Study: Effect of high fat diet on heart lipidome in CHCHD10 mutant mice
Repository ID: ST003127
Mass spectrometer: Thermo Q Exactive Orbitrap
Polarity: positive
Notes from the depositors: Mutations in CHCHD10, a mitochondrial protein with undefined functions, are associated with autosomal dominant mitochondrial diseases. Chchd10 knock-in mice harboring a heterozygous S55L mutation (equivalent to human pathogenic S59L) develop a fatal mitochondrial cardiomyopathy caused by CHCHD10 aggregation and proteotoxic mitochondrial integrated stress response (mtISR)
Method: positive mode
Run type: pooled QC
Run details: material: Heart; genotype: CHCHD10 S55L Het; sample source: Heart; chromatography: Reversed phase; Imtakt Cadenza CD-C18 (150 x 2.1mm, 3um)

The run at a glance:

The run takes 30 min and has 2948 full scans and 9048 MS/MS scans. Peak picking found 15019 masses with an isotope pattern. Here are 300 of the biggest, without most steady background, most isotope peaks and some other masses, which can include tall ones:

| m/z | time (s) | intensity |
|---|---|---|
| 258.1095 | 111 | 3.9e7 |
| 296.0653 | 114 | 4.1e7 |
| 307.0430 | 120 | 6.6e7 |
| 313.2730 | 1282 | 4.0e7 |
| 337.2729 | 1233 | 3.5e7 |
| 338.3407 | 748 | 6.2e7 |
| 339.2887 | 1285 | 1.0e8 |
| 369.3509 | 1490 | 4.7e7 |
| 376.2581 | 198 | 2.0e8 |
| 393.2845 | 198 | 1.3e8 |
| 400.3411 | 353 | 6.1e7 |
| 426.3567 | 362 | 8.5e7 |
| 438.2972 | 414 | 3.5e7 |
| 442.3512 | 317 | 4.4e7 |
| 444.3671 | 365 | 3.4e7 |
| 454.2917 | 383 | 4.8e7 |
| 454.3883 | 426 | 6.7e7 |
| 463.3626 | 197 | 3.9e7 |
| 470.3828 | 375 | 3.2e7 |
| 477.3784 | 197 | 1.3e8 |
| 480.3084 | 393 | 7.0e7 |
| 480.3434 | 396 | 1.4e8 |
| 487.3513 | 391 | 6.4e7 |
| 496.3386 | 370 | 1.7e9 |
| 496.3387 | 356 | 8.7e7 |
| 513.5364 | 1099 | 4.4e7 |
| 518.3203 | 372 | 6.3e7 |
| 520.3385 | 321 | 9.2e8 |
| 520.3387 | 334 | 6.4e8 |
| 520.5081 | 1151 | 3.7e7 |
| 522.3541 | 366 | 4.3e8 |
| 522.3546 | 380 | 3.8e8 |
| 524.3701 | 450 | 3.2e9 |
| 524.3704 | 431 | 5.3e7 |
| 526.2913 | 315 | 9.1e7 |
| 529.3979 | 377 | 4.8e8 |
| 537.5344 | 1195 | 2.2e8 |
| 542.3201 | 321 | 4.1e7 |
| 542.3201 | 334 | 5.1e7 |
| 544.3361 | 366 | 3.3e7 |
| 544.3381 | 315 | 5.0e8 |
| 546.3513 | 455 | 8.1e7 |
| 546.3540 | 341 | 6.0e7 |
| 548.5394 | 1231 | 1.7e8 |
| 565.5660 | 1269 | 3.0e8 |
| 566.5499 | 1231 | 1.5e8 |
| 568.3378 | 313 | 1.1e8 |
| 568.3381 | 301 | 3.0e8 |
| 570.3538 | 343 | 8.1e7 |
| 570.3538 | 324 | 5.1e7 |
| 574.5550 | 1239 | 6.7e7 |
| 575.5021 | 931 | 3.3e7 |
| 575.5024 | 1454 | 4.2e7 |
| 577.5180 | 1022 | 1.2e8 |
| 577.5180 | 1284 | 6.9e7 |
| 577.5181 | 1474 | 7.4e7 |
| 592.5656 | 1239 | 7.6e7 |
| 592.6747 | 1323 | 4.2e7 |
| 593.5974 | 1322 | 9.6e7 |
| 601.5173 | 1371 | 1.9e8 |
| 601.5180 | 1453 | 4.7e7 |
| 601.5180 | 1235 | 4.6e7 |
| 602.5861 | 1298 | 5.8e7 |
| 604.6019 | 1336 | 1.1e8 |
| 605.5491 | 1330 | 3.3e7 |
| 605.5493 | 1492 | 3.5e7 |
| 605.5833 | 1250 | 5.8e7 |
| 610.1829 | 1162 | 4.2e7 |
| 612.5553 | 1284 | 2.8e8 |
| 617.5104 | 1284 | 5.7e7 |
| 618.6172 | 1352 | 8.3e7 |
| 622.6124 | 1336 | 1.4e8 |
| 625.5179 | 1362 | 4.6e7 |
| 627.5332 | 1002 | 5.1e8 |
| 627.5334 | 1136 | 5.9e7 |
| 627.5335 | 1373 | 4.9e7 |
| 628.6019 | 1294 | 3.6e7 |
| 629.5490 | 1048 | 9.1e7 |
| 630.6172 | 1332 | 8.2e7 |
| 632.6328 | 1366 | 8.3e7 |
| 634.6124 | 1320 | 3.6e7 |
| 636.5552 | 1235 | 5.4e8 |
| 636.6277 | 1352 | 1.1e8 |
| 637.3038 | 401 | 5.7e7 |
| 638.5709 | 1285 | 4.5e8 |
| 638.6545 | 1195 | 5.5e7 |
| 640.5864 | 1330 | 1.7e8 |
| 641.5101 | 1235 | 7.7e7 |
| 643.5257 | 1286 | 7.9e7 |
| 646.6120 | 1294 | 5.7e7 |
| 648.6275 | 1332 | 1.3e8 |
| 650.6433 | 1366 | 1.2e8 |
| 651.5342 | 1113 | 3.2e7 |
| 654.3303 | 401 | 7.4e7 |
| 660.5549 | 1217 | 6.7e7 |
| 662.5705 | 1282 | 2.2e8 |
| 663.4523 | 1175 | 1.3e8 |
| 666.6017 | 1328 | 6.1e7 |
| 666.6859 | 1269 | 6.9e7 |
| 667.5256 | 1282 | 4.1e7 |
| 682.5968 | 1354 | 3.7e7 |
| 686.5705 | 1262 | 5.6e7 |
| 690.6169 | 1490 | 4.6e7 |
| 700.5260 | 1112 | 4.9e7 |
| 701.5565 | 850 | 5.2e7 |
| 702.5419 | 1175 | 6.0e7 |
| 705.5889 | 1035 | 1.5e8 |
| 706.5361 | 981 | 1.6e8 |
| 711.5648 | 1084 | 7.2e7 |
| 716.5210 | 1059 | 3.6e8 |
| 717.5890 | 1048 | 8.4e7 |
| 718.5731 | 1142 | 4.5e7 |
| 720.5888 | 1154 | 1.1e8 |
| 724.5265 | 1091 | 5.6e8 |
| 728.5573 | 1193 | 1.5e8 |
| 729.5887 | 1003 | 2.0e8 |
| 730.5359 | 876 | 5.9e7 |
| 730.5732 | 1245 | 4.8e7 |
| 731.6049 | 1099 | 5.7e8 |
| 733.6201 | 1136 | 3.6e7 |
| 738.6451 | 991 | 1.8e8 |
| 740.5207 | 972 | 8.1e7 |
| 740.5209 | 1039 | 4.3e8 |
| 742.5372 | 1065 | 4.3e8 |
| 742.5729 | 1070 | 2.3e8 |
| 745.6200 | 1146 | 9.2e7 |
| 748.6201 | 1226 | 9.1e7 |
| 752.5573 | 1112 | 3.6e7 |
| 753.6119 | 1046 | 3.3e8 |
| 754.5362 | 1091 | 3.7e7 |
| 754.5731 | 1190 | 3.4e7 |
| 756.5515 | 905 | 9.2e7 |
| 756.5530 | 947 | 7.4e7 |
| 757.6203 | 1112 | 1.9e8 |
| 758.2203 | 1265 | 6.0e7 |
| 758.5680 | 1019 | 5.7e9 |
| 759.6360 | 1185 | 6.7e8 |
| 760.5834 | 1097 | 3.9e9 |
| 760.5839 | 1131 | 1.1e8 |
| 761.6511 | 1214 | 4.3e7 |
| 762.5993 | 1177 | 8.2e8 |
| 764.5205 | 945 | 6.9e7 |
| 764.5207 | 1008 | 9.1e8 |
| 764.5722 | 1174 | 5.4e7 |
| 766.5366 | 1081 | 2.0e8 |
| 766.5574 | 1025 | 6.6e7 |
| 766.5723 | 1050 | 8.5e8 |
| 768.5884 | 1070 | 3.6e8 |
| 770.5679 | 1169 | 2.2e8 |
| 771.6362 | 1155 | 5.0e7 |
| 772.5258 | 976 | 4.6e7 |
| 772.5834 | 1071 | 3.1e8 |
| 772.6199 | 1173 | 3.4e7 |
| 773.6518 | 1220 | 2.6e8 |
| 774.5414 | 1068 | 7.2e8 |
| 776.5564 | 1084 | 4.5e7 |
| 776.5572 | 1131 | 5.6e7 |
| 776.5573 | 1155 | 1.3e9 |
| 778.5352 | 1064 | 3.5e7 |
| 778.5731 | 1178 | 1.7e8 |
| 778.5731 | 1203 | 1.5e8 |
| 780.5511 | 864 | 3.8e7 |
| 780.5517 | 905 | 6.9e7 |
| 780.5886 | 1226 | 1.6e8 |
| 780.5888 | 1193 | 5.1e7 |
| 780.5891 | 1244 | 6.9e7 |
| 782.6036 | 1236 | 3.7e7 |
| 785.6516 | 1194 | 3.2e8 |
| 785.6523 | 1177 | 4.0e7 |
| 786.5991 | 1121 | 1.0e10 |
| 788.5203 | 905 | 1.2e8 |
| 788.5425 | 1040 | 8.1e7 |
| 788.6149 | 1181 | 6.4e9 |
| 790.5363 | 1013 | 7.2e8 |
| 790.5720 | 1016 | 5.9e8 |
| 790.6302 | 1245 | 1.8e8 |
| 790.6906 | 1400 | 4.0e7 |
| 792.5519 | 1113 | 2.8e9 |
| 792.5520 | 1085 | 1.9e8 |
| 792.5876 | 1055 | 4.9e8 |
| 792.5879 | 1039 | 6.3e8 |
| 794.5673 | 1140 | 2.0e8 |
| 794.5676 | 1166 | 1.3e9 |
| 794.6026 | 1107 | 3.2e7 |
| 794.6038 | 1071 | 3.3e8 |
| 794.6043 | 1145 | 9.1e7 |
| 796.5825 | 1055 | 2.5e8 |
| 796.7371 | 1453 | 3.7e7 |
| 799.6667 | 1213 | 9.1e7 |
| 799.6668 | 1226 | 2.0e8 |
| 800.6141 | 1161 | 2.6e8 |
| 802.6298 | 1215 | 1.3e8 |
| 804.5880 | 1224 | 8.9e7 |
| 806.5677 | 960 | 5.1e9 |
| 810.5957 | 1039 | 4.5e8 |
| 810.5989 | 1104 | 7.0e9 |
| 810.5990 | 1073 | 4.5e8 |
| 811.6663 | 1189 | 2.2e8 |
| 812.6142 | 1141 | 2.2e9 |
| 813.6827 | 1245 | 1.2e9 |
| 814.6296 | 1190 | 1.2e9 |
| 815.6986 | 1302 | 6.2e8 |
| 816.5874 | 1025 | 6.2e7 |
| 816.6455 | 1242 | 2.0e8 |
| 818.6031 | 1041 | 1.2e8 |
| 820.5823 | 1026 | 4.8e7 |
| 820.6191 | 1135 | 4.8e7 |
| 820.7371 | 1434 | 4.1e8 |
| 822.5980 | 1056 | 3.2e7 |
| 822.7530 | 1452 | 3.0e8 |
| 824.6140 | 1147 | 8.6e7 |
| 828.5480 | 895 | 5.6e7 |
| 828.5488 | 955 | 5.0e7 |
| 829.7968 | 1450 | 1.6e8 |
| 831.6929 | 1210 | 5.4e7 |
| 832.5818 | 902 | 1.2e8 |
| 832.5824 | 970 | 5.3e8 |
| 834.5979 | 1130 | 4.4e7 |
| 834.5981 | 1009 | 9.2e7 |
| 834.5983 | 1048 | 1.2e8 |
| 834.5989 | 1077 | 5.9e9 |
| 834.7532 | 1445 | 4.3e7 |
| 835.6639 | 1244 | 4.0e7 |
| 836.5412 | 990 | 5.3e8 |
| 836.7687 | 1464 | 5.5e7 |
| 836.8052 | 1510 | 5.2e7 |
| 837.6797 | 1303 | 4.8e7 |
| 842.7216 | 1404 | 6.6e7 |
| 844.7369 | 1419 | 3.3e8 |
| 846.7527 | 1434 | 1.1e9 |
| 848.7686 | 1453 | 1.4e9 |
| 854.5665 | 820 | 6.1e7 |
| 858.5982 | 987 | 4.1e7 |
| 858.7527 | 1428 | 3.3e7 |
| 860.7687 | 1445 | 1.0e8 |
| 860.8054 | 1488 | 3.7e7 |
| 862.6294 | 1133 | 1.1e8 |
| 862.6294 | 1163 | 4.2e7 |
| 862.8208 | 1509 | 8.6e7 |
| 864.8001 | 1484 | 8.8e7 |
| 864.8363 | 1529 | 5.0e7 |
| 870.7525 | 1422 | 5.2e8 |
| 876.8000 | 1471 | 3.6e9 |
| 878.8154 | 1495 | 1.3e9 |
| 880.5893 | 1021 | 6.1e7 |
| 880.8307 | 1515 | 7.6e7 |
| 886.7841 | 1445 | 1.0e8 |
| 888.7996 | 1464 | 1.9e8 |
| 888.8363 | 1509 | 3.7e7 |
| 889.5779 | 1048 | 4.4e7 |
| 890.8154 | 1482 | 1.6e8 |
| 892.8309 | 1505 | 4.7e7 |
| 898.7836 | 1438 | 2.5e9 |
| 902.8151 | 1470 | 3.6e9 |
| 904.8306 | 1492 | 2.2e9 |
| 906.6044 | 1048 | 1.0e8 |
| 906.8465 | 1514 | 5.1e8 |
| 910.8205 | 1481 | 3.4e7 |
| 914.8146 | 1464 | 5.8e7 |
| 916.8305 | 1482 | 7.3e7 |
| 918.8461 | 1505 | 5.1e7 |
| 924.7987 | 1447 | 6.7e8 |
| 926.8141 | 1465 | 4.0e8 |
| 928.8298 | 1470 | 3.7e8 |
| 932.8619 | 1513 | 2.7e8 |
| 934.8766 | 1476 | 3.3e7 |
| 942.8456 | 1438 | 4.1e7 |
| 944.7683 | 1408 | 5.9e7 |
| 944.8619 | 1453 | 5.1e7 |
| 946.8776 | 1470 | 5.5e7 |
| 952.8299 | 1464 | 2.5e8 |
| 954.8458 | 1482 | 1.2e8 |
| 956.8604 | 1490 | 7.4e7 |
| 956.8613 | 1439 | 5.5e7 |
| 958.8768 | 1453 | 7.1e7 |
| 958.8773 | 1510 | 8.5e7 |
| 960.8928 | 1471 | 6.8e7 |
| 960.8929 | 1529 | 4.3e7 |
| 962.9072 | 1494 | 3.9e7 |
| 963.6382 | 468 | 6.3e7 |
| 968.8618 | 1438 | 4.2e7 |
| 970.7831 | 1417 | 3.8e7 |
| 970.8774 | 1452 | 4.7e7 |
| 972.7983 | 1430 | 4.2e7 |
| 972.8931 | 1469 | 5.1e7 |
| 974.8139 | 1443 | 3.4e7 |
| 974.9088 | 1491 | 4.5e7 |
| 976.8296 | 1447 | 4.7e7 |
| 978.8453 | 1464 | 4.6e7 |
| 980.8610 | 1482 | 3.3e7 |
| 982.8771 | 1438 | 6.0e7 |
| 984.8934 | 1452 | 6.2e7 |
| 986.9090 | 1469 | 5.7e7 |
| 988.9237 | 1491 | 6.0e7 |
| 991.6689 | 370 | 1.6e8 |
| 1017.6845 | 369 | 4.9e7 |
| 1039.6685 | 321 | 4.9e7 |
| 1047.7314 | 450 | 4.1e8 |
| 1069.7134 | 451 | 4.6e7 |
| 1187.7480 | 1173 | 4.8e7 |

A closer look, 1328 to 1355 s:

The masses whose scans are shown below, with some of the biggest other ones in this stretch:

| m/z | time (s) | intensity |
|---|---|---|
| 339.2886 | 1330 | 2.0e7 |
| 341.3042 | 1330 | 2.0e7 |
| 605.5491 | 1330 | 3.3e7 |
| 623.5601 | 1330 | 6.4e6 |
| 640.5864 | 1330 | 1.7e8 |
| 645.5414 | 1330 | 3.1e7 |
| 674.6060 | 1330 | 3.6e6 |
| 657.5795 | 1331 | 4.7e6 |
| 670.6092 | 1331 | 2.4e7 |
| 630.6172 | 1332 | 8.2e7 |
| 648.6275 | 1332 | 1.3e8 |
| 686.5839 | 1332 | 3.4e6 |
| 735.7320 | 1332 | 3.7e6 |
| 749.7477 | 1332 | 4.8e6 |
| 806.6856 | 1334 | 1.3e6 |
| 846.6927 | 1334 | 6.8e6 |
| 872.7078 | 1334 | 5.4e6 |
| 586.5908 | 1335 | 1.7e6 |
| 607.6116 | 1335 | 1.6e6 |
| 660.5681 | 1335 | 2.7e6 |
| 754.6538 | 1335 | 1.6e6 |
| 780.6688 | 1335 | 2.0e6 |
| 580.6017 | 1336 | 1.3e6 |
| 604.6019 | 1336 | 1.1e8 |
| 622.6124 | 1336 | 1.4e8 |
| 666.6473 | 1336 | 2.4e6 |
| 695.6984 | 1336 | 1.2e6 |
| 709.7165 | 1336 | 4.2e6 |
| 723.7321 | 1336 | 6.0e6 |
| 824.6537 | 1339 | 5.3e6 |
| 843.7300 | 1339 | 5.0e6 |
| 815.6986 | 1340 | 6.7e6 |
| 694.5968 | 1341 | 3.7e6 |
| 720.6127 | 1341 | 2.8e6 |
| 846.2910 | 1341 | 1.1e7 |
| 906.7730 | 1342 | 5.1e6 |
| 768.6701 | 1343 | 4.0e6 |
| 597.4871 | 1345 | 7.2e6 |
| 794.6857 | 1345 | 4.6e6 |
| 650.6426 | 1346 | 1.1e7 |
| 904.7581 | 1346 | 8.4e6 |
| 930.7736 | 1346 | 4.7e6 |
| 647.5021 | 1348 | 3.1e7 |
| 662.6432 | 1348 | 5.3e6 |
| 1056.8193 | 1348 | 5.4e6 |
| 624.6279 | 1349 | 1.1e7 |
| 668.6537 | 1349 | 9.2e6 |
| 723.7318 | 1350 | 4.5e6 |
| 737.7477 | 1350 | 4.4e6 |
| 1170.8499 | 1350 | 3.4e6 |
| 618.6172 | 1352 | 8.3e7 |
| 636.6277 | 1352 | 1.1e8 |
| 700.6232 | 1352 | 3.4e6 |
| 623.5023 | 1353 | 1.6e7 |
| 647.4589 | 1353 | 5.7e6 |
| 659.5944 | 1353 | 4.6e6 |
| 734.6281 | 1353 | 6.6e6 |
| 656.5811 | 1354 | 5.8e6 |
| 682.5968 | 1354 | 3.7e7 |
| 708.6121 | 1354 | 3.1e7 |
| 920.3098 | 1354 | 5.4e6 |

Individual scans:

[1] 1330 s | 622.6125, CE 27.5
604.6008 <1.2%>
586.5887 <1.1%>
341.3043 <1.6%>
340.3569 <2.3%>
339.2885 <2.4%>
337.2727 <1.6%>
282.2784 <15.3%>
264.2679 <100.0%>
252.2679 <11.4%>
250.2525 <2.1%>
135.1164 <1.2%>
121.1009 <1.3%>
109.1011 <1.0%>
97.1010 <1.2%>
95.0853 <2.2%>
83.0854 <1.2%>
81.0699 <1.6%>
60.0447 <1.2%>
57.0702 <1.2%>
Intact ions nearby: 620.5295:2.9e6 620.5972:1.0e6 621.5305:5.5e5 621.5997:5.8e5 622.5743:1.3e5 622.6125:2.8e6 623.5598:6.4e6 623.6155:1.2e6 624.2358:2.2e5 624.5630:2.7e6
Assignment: Cer 18:1;O2/22:0, C40H79NO3, [M+H]+; ceramide by its class-specific fragments.
Peak assignments:
- 252.2679 C17H34N+
- 264.2679 C18H34N+
- 282.2784 C18H36NO+

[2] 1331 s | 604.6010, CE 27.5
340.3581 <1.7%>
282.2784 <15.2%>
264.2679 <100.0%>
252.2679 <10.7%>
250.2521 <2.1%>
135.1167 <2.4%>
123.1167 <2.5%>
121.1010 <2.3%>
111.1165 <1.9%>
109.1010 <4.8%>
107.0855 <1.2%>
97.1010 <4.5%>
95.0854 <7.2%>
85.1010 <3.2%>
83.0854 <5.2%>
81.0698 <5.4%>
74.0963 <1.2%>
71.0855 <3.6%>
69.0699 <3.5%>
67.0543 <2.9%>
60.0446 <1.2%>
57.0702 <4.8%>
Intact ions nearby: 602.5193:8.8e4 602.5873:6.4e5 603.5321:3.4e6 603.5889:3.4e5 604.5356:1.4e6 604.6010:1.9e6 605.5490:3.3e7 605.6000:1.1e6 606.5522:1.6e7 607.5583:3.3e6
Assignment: ceramide; Cer 18:1;O2/22:0; C40H79NO3; [M+H-H2O]+.
Peak assignments:
- 57.0702 C4H9+
- 81.0698 C6H9+
- 83.0854 C6H11+
- 95.0854 C7H11+
- 97.1010 C7H13+
- 109.1010 C8H13+
- 252.2679 C17H34N+
- 264.2679 C18H34N+
- 282.2784 C18H36NO+

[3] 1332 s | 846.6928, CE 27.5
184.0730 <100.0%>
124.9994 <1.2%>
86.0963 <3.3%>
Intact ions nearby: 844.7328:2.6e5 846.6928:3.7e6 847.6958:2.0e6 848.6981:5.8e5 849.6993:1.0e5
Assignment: Ion C48H97NO8P+, likely [M+H]+ of C48H96NO8P; structure open. Estimated probability 1.00. Likely class: Glycerophospholipids.

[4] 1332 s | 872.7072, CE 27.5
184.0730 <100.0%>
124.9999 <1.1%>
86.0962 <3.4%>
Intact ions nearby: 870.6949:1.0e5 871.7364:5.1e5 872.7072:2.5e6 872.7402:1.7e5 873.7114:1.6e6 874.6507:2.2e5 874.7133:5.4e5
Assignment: Ion C50H99NO8P+, likely [M+H]+ of C50H98NO8P; structure open. Estimated probability 1.00.

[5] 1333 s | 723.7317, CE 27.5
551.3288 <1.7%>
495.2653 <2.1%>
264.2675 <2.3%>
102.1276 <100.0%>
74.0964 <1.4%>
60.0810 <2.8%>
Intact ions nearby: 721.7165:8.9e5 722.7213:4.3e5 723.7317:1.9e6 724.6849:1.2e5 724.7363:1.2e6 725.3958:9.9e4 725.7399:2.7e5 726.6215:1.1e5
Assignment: Formula C46H94N2O3 ([M+H]+), rings plus double bonds: 1. No structure assigned.
Peak assignments:
- 102.1276 C6H16N+

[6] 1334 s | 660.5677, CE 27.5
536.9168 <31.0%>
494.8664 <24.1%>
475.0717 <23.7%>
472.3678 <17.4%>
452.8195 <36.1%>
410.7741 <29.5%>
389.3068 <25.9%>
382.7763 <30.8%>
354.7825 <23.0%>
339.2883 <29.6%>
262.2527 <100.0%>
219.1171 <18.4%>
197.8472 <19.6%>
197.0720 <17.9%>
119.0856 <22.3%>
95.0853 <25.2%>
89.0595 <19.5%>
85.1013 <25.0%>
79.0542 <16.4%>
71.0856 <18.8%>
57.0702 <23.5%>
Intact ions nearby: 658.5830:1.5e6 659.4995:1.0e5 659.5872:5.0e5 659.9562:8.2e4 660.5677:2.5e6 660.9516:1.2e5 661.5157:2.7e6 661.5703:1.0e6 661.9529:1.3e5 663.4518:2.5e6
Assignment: Appears at about the same time as scan 1, and the two masses fit one molecule, C40H79NO3, as [M+H]+ there and [M+K]+ here. [M+K]+ of Cer 40:1;O2, C40H79NO3. This ion alone may not settle the call. Estimated probability 0.91.
Peak assignments:
- 57.0702 C4H9+
- 71.0856 C5H11+
- 79.0542 C6H7+
- 85.1013 C6H13+
- 95.0853 C7H11+
- 119.0856 C9H11+
- 197.0720 C12H14K+
- 262.2527 C18H32N+
- 339.2883 C21H39O3+

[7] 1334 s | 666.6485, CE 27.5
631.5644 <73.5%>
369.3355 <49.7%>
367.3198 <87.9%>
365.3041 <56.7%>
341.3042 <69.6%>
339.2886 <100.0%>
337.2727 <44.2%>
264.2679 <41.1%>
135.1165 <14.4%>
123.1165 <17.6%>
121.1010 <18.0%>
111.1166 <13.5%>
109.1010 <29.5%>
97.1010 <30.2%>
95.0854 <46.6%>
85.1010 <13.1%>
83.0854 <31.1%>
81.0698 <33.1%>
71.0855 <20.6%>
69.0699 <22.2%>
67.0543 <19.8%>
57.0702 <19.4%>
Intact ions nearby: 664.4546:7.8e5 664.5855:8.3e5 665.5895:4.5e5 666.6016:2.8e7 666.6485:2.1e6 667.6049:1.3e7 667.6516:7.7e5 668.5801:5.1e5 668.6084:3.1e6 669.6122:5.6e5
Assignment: By mass alone: 135.1165 C10H15+, 123.1165 C9H15+, 121.1010 C9H13+, 111.1166 C8H15+, 109.1010 C8H13+, 97.1010 C7H13+, 95.0854 C7H11+, 85.1010 C6H13+, 83.0854 C6H11+, 81.0698 C6H9+, 71.0855 C5H11+, 69.0699 C5H9+, 67.0543 C5H7+, 57.0702 C4H9+. Formula: undetermined. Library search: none. The spectrum may be mixed.

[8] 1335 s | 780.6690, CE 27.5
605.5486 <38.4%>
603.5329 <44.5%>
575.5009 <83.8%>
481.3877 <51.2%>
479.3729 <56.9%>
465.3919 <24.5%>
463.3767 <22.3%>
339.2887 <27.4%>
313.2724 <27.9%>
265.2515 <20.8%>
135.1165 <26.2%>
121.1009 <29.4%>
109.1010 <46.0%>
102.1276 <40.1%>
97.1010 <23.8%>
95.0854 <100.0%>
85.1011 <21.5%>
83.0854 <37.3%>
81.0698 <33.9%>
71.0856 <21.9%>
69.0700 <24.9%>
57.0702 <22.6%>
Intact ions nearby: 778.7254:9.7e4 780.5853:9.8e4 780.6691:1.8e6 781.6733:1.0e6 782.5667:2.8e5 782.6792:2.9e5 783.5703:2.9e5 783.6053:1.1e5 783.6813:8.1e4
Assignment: Best ion formula, uncertain: C47H90NO7+. The call may need more than this one scan. Estimated probability 0.71.
Peak assignments:
- 57.0702 C4H9+
- 69.0700 C5H9+
- 71.0856 C5H11+
- 81.0698 C6H9+
- 83.0854 C6H11+
- 85.1011 C6H13+
- 95.0854 C7H11+
- 97.1010 C7H13+
- 109.1010 C8H13+
- 121.1009 C9H13+
- 135.1165 C10H15+
- 265.2515 C18H33O+
- 313.2724 C19H37O3+
- 339.2887 C21H39O3+
- 463.3767 C29H51O4+
- 465.3919 C29H53O4+
- 479.3729 C29H51O5+
- 481.3877 C29H53O5+
- 575.5009 C37H67O4+
- 603.5329 C39H71O4+
- 605.5486 C39H73O4+

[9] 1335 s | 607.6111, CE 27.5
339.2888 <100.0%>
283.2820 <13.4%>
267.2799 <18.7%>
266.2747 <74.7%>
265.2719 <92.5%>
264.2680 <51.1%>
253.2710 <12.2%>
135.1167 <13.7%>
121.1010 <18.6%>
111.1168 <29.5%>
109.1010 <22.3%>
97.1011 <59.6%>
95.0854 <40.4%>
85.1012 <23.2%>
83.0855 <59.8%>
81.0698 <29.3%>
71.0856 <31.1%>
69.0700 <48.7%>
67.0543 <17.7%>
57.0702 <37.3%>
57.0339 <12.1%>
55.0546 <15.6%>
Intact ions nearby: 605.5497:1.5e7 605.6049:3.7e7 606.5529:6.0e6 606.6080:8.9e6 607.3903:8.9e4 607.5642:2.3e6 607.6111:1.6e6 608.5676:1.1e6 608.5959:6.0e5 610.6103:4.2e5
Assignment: By mass alone: 135.1167 C10H15+, 121.1010 C9H13+, 111.1168 C8H15+, 109.1010 C8H13+, 97.1011 C7H13+, 95.0854 C7H11+, 85.1012 C6H13+, 83.0855 C6H11+, 81.0698 C6H9+, 71.0856 C5H11+, 69.0700 C5H9+, 67.0543 C5H7+, 57.0702 C4H9+, 57.0339 C3H5O+, 55.0546 C4H7+. Formula: undetermined. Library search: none. The spectrum may be mixed.

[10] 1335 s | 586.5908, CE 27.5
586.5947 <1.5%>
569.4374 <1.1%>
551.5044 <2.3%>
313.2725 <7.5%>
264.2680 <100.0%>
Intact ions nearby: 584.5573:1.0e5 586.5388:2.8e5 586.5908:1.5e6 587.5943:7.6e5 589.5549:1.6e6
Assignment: Ion C40H76NO+, likely [M+H-2H2O]+ of C40H79NO3; structure open. Estimated probability 0.84. Likely class: Sphingolipids.
Peak assignments:
- 264.2680 C18H34N+
- 586.5947 precursor

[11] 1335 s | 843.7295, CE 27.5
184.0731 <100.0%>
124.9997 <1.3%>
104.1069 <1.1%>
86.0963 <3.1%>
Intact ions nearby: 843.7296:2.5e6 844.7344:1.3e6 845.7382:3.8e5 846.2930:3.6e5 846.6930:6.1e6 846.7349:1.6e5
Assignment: The ion is C49H100N2O6P+. Estimated probability 0.99.

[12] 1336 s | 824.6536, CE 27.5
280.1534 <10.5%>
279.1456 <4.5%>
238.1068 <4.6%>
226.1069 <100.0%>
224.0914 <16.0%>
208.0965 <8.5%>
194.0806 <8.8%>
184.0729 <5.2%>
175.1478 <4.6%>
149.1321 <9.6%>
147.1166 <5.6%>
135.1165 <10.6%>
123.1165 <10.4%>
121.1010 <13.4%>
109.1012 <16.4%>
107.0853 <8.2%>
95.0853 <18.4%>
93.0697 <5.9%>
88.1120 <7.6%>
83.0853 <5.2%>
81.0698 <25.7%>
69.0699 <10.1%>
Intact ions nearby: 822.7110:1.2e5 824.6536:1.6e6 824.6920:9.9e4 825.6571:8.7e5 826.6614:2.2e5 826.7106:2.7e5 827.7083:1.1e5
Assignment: By mass alone: 149.1321 C11H17+, 147.1166 C11H15+, 135.1165 C10H15+, 123.1165 C9H15+, 121.1010 C9H13+, 109.1012 C8H13+, 107.0853 C8H11+, 95.0853 C7H11+, 93.0697 C7H9+, 88.1120 C5H14N+, 83.0853 C6H11+, 81.0698 C6H9+, 69.0699 C5H9+. Formula: undetermined. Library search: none.

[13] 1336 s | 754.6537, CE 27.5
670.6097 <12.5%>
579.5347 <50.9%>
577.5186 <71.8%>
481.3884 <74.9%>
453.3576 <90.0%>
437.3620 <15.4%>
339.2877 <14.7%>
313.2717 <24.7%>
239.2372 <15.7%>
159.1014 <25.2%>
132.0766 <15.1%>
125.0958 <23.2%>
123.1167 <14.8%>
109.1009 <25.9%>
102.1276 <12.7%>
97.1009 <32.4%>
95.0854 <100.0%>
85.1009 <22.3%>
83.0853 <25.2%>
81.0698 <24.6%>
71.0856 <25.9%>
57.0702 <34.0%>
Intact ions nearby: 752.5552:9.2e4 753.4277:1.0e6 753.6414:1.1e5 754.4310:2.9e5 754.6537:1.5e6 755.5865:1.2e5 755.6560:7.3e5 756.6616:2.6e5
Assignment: The ion is C45H88NO7+. Estimated probability 0.96. Likely class: Glycerolipids.
Peak assignments:
- 57.0702 C4H9+
- 71.0856 C5H11+
- 81.0698 C6H9+
- 83.0853 C6H11+
- 85.1009 C6H13+
- 95.0854 C7H11+
- 97.1009 C7H13+
- 109.1009 C8H13+
- 123.1167 C9H15+
- 125.0958 C8H13O+
- 159.1014 C8H15O3+
- 239.2372 C16H31O+
- 339.2877 C21H39O3+
- 437.3620 C27H49O4+
- 453.3576 C27H49O5+
- 481.3884 C29H53O5+
- 577.5186 C37H69O4+
- 579.5347 C37H71O4+

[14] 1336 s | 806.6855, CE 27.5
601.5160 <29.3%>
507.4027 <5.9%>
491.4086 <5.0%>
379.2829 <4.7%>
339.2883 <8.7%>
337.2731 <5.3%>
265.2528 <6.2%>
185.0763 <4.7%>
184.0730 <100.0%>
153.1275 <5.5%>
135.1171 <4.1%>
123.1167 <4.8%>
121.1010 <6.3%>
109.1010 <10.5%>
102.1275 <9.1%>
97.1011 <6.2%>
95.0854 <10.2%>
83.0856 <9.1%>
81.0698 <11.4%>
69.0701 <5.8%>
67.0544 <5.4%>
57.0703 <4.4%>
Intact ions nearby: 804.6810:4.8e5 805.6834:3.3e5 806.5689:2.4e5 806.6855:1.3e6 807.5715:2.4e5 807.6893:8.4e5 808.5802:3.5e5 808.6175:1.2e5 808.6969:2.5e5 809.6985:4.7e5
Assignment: By mass alone: 153.1275 C10H17O+, 121.1010 C9H13+, 109.1010 C8H13+, 102.1275 C6H16N+, 97.1011 C7H13+, 95.0854 C7H11+, 83.0856 C6H11+, 81.0698 C6H9+, 69.0701 C5H9+, 67.0544 C5H7+. Formula: undetermined. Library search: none.

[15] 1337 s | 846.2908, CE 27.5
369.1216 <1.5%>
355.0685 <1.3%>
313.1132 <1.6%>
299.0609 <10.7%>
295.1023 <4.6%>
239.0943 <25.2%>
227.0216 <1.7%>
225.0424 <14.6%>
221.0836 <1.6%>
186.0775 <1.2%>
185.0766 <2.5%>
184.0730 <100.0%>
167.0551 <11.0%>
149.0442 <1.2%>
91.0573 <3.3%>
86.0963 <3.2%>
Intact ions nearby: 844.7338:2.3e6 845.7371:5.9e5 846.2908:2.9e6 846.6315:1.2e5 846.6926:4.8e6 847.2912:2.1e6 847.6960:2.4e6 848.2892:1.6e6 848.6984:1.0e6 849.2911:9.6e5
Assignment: Reads as siloxane background ion. This scan alone may not settle the call. Estimated probability 0.93. The spectrum may be mixed.

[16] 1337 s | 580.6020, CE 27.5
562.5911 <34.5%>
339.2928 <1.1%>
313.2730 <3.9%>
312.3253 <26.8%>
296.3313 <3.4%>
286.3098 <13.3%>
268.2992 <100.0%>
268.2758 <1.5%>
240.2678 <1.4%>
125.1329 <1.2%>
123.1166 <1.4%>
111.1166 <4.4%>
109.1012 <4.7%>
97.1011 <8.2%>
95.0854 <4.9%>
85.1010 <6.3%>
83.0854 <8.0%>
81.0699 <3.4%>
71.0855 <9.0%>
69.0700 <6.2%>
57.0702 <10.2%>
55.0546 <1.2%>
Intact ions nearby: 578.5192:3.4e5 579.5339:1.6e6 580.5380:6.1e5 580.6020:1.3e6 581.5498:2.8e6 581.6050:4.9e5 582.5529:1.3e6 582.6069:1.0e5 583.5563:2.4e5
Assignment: Ion C38H78NO2+, likely [M+H]+ of C38H77NO2; structure open. Estimated probability 0.90.
Chance of each structure for C38H77NO2 [M+H]+:
- N-[(2S,3R)-3-hydroxyoctadecan-2-yl]icosanamide, CCCCCCCCCCCCCCCCCCCC(=O)NC(C)C(O)CCCCCCCCCCCCCCC (0.28)
- N-(1-hydroxyoctadecan-2-yl)icosanamide, CCCCCCCCCCCCCCCCCCCC(=O)NC(CO)CCCCCCCCCCCCCCCC (0.07)
- none of these (0.65)
Peak assignments:
- 57.0702 C4H9+
- 69.0700 C5H9+
- 71.0855 C5H11+
- 83.0854 C6H11+
- 85.1010 C6H13+
- 95.0854 C7H11+
- 97.1011 C7H13+
- 109.1012 C8H13+
- 111.1166 C8H15+
- 268.2992 C18H38N+
- 286.3098 C18H40NO+
- 312.3253 C20H42NO+
- 562.5911 C38H76NO+ (H2O lost)

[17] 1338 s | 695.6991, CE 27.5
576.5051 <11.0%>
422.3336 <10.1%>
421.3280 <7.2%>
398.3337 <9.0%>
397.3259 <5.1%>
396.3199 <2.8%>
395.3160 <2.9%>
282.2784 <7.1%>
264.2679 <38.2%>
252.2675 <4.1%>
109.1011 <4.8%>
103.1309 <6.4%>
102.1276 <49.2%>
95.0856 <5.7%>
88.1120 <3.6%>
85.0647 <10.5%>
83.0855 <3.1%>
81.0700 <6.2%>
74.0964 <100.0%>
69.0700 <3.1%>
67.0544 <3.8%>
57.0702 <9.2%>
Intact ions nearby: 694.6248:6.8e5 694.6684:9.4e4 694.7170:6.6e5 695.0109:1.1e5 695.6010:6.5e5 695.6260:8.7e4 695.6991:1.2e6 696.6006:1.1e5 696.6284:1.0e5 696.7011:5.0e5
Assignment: By mass alone: 102.1276 C6H16N+, 95.0856 C7H11+, 85.0647 C5H9O+, 81.0700 C6H9+, 74.0964 C4H12N+, 57.0702 C4H9+. Candidate ion formulas, none certain: C44H91N2O3+ 0.27. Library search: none.

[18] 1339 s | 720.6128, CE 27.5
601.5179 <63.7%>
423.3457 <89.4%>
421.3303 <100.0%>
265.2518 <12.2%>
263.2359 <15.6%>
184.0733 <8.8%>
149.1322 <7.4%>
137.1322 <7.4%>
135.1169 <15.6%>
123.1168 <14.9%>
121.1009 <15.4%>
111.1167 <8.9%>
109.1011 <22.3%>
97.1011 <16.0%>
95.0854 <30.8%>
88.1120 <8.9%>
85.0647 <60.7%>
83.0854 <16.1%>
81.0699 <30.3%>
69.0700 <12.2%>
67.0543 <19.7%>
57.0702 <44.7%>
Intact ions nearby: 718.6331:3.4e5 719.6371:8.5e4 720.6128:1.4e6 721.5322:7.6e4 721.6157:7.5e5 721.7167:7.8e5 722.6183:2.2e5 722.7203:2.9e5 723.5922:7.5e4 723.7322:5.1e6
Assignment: The ion is C44H82NO6+. Estimated probability 0.99. Likely class: Glycerolipids.
Peak assignments:
- 57.0702 C4H9+
- 67.0543 C5H7+
- 69.0700 C5H9+
- 81.0699 C6H9+
- 83.0854 C6H11+
- 85.0647 C5H9O+
- 95.0854 C7H11+
- 97.1011 C7H13+
- 109.1011 C8H13+
- 111.1167 C8H15+
- 121.1009 C9H13+
- 123.1168 C9H15+
- 135.1169 C10H15+
- 137.1322 C10H17+
- 149.1322 C11H17+
- 263.2359 C18H31O+
- 265.2518 C18H33O+
- 421.3303 C26H45O4+
- 423.3457 C26H47O4+
- 601.5179 C39H69O4+

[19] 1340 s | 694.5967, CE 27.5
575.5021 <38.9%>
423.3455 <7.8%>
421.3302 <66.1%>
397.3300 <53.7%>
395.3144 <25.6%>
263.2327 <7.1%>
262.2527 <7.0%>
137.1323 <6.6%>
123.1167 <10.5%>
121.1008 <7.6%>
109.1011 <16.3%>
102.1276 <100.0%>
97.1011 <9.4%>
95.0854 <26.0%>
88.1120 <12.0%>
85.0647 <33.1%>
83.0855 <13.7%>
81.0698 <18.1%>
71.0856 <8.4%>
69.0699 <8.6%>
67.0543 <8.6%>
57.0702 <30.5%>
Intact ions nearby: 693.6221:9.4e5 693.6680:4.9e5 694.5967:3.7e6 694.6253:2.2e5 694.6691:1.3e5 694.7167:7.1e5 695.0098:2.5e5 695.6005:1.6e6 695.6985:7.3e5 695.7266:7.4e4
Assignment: The ion is C42H80NO6+. Estimated probability 0.99. Likely class: Glycerolipids.
Peak assignments:
- 57.0702 C4H9+
- 67.0543 C5H7+
- 69.0699 C5H9+
- 71.0856 C5H11+
- 81.0698 C6H9+
- 83.0855 C6H11+
- 85.0647 C5H9O+
- 95.0854 C7H11+
- 97.1011 C7H13+
- 109.1011 C8H13+
- 121.1008 C9H13+
- 123.1167 C9H15+
- 137.1323 C10H17+
- 262.2527 C18H32N+
- 395.3144 C24H43O4+
- 397.3300 C24H45O4+
- 421.3302 C26H45O4+
- 423.3455 C26H47O4+
- 575.5021 C37H67O4+

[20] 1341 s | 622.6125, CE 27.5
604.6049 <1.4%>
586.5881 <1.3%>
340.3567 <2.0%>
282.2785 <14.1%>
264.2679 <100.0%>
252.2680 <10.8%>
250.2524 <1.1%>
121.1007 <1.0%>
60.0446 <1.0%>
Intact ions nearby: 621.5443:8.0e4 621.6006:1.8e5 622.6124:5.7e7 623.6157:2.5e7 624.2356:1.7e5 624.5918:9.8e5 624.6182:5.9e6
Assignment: Lipid: Cer 18:1;O2/22:0 (C40H79NO3, [M+H]+). Double-bond positions are not determined.
Peak assignments:
- 252.2680 C17H34N+
- 264.2679 C18H34N+
- 282.2785 C18H36NO+

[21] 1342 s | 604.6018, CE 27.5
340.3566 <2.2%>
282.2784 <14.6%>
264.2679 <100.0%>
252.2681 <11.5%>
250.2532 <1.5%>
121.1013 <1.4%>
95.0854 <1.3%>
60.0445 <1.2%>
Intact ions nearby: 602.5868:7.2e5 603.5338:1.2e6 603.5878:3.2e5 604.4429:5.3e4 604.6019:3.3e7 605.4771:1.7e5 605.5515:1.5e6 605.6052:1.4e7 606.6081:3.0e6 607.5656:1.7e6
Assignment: The fragments point to ceramide: Cer 18:1;O2/22:0, C40H79NO3, [M+H-H2O]+.
Peak assignments:
- 252.2681 C17H34N+
- 264.2679 C18H34N+
- 282.2784 C18H36NO+

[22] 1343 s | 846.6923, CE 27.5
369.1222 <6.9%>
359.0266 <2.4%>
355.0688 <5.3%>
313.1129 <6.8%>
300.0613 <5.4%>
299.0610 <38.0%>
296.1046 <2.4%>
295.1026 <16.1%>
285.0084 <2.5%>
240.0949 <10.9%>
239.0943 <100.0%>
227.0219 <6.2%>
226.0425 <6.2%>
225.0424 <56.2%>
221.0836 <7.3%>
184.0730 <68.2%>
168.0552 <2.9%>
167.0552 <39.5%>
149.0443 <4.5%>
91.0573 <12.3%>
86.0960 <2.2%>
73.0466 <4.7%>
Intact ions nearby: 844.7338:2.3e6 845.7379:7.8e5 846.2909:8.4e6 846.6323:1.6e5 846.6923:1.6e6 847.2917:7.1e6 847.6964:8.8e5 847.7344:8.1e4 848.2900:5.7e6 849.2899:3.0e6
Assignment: Best ion formula, uncertain: C48H97NO8P+. The spectrum may be mixed.

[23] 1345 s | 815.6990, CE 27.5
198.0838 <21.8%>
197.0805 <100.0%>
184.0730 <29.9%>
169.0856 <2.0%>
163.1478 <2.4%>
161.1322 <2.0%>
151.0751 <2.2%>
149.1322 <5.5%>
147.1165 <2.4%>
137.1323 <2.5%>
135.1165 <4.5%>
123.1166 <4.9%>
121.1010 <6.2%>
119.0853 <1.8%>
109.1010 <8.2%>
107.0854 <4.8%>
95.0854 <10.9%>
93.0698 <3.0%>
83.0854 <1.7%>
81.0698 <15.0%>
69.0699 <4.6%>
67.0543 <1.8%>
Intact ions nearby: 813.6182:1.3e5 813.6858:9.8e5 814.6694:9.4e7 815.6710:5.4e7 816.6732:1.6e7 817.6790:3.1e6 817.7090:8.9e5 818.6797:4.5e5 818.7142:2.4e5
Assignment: Best ion formula, uncertain: C47H96N2O6P+.

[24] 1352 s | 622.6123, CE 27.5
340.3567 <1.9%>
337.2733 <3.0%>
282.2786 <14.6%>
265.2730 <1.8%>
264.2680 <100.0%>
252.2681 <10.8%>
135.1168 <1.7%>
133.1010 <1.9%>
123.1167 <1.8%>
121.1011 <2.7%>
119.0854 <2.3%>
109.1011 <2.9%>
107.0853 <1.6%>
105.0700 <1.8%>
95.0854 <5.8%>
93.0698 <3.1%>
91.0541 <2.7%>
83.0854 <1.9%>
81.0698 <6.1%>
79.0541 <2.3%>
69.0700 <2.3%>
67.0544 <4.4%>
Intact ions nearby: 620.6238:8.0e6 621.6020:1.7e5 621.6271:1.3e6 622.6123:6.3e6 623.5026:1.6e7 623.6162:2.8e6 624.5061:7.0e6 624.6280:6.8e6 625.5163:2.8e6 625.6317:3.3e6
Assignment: Cer 18:1;O2/22:0, C40H79NO3, [M+H]+; ceramide by its class-specific fragments.
Peak assignments:
- 67.0544 C5H7+
- 81.0698 C6H9+
- 95.0854 C7H11+
- 252.2681 C17H34N+
- 264.2680 C18H34N+
- 282.2786 C18H36NO+

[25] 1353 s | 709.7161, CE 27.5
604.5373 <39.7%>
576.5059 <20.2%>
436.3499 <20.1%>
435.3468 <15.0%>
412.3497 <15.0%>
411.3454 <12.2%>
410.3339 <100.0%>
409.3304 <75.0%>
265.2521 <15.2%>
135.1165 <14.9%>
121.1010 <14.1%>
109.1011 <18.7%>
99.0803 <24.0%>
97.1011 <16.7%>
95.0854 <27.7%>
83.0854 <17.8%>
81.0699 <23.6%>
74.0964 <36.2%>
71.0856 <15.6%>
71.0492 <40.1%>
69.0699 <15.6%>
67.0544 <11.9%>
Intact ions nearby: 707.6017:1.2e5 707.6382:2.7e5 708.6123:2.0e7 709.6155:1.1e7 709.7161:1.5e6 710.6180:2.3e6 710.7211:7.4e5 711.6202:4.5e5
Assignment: By mass alone: 135.1165 C10H15+, 121.1010 C9H13+, 109.1011 C8H13+, 99.0803 C6H11O+, 97.1011 C7H13+, 95.0854 C7H11+, 83.0854 C6H11+, 81.0699 C6H9+, 74.0964 C4H12N+, 71.0856 C5H11+, 71.0492 C4H7O+, 69.0699 C5H9+, 67.0544 C5H7+. Formula: undetermined. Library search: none. The spectrum may be mixed.

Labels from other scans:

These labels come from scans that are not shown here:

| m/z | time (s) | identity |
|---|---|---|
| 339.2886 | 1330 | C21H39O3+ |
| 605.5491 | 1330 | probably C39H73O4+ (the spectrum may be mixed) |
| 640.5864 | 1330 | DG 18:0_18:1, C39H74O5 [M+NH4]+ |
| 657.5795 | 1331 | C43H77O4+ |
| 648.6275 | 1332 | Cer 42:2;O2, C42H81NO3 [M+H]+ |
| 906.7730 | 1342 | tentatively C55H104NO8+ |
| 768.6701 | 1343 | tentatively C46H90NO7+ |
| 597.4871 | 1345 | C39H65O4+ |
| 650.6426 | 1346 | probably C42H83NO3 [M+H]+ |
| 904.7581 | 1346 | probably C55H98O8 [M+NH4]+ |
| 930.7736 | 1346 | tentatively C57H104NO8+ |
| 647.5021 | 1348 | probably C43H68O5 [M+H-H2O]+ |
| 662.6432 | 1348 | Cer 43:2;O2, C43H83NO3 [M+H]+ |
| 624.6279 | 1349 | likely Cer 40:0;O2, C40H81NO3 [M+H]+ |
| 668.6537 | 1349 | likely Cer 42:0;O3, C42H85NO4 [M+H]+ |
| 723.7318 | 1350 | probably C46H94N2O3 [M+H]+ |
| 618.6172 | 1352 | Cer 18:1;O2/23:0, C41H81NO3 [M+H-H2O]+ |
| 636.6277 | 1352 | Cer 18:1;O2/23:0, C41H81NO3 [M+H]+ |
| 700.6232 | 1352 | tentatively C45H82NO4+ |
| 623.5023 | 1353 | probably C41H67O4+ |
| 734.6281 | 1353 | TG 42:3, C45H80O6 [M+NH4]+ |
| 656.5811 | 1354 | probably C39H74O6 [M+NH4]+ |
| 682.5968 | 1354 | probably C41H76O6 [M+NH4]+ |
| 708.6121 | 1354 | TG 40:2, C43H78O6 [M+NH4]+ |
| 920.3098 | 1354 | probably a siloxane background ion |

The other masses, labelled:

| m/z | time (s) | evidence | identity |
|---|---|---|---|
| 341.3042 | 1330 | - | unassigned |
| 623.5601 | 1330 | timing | probably [M+H]+ of the molecule that gives 640.5864 (DG 18:0_18:1) |
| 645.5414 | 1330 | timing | probably [M+Na]+ of the molecule that gives 640.5864 (DG 18:0_18:1) |
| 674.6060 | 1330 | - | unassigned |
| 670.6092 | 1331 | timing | probably [M+Na]+ of the molecule that gives 648.6275 (Cer 42:2;O2) |
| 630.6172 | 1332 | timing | probably [M+H-H2O]+ of the molecule that gives 648.6275 (Cer 42:2;O2) |
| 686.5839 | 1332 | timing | probably [M+K]+ of the molecule that gives 648.6275 (Cer 42:2;O2) |
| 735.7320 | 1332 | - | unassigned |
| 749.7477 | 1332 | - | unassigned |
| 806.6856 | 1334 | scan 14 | unassigned |
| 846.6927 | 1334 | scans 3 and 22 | probably C48H96NO8P [M+H]+ |
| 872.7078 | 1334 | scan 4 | probably C50H98NO8P [M+H]+ |
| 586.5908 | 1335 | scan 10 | probably C40H79NO3 [M+H-2H2O]+ |
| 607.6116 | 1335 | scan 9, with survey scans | probably an isotope peak of 604.6019 |
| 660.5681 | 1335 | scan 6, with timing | probably [M+K]+ of the molecule that gives 622.6124 (Cer 18:1;O2/22:0) |
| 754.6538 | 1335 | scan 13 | C45H88NO7+ |
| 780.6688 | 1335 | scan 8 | tentatively C47H90NO7+ |
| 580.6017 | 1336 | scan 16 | probably C38H77NO2 [M+H]+ |
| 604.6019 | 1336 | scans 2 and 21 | Cer 18:1;O2/22:0, C40H79NO3 [M+H-H2O]+ |
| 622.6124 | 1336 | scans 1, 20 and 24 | Cer 18:1;O2/22:0, C40H79NO3 [M+H]+ |
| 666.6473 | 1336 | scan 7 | unassigned |
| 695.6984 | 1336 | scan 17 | unassigned |
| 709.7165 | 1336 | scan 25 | unassigned |
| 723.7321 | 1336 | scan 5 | probably C46H94N2O3 [M+H]+ |
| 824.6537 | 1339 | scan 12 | unassigned |
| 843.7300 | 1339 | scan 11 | C49H100N2O6P+ |
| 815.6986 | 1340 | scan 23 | tentatively C47H96N2O6P+ |
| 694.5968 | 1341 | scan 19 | C42H80NO6+ |
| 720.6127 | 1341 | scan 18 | C44H82NO6+ |
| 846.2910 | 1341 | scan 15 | probably a siloxane background ion |
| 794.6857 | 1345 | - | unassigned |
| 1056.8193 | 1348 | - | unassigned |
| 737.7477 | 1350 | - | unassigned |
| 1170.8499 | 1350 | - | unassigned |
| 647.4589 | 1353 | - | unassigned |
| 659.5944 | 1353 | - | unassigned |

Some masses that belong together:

- At 1330 s, 3 masses probably come from one molecule, DG 18:0_18:1 (C39H74O5): 640.5864 [M+NH4]+, 623.5601 [M+H]+ and 645.5414 [M+Na]+.
- At 1332 s, 4 masses probably come from one molecule, Cer 42:2;O2 (C42H81NO3): 648.6275 [M+H]+, 670.6092 [M+Na]+, 686.5839 [M+K]+ and 630.6172 [M+H-H2O]+.
- At 1336 s, 2 masses probably come from one molecule, Cer 18:1;O2/22:0 (C40H79NO3): 622.6124 [M+H]+ and 660.5681 [M+K]+.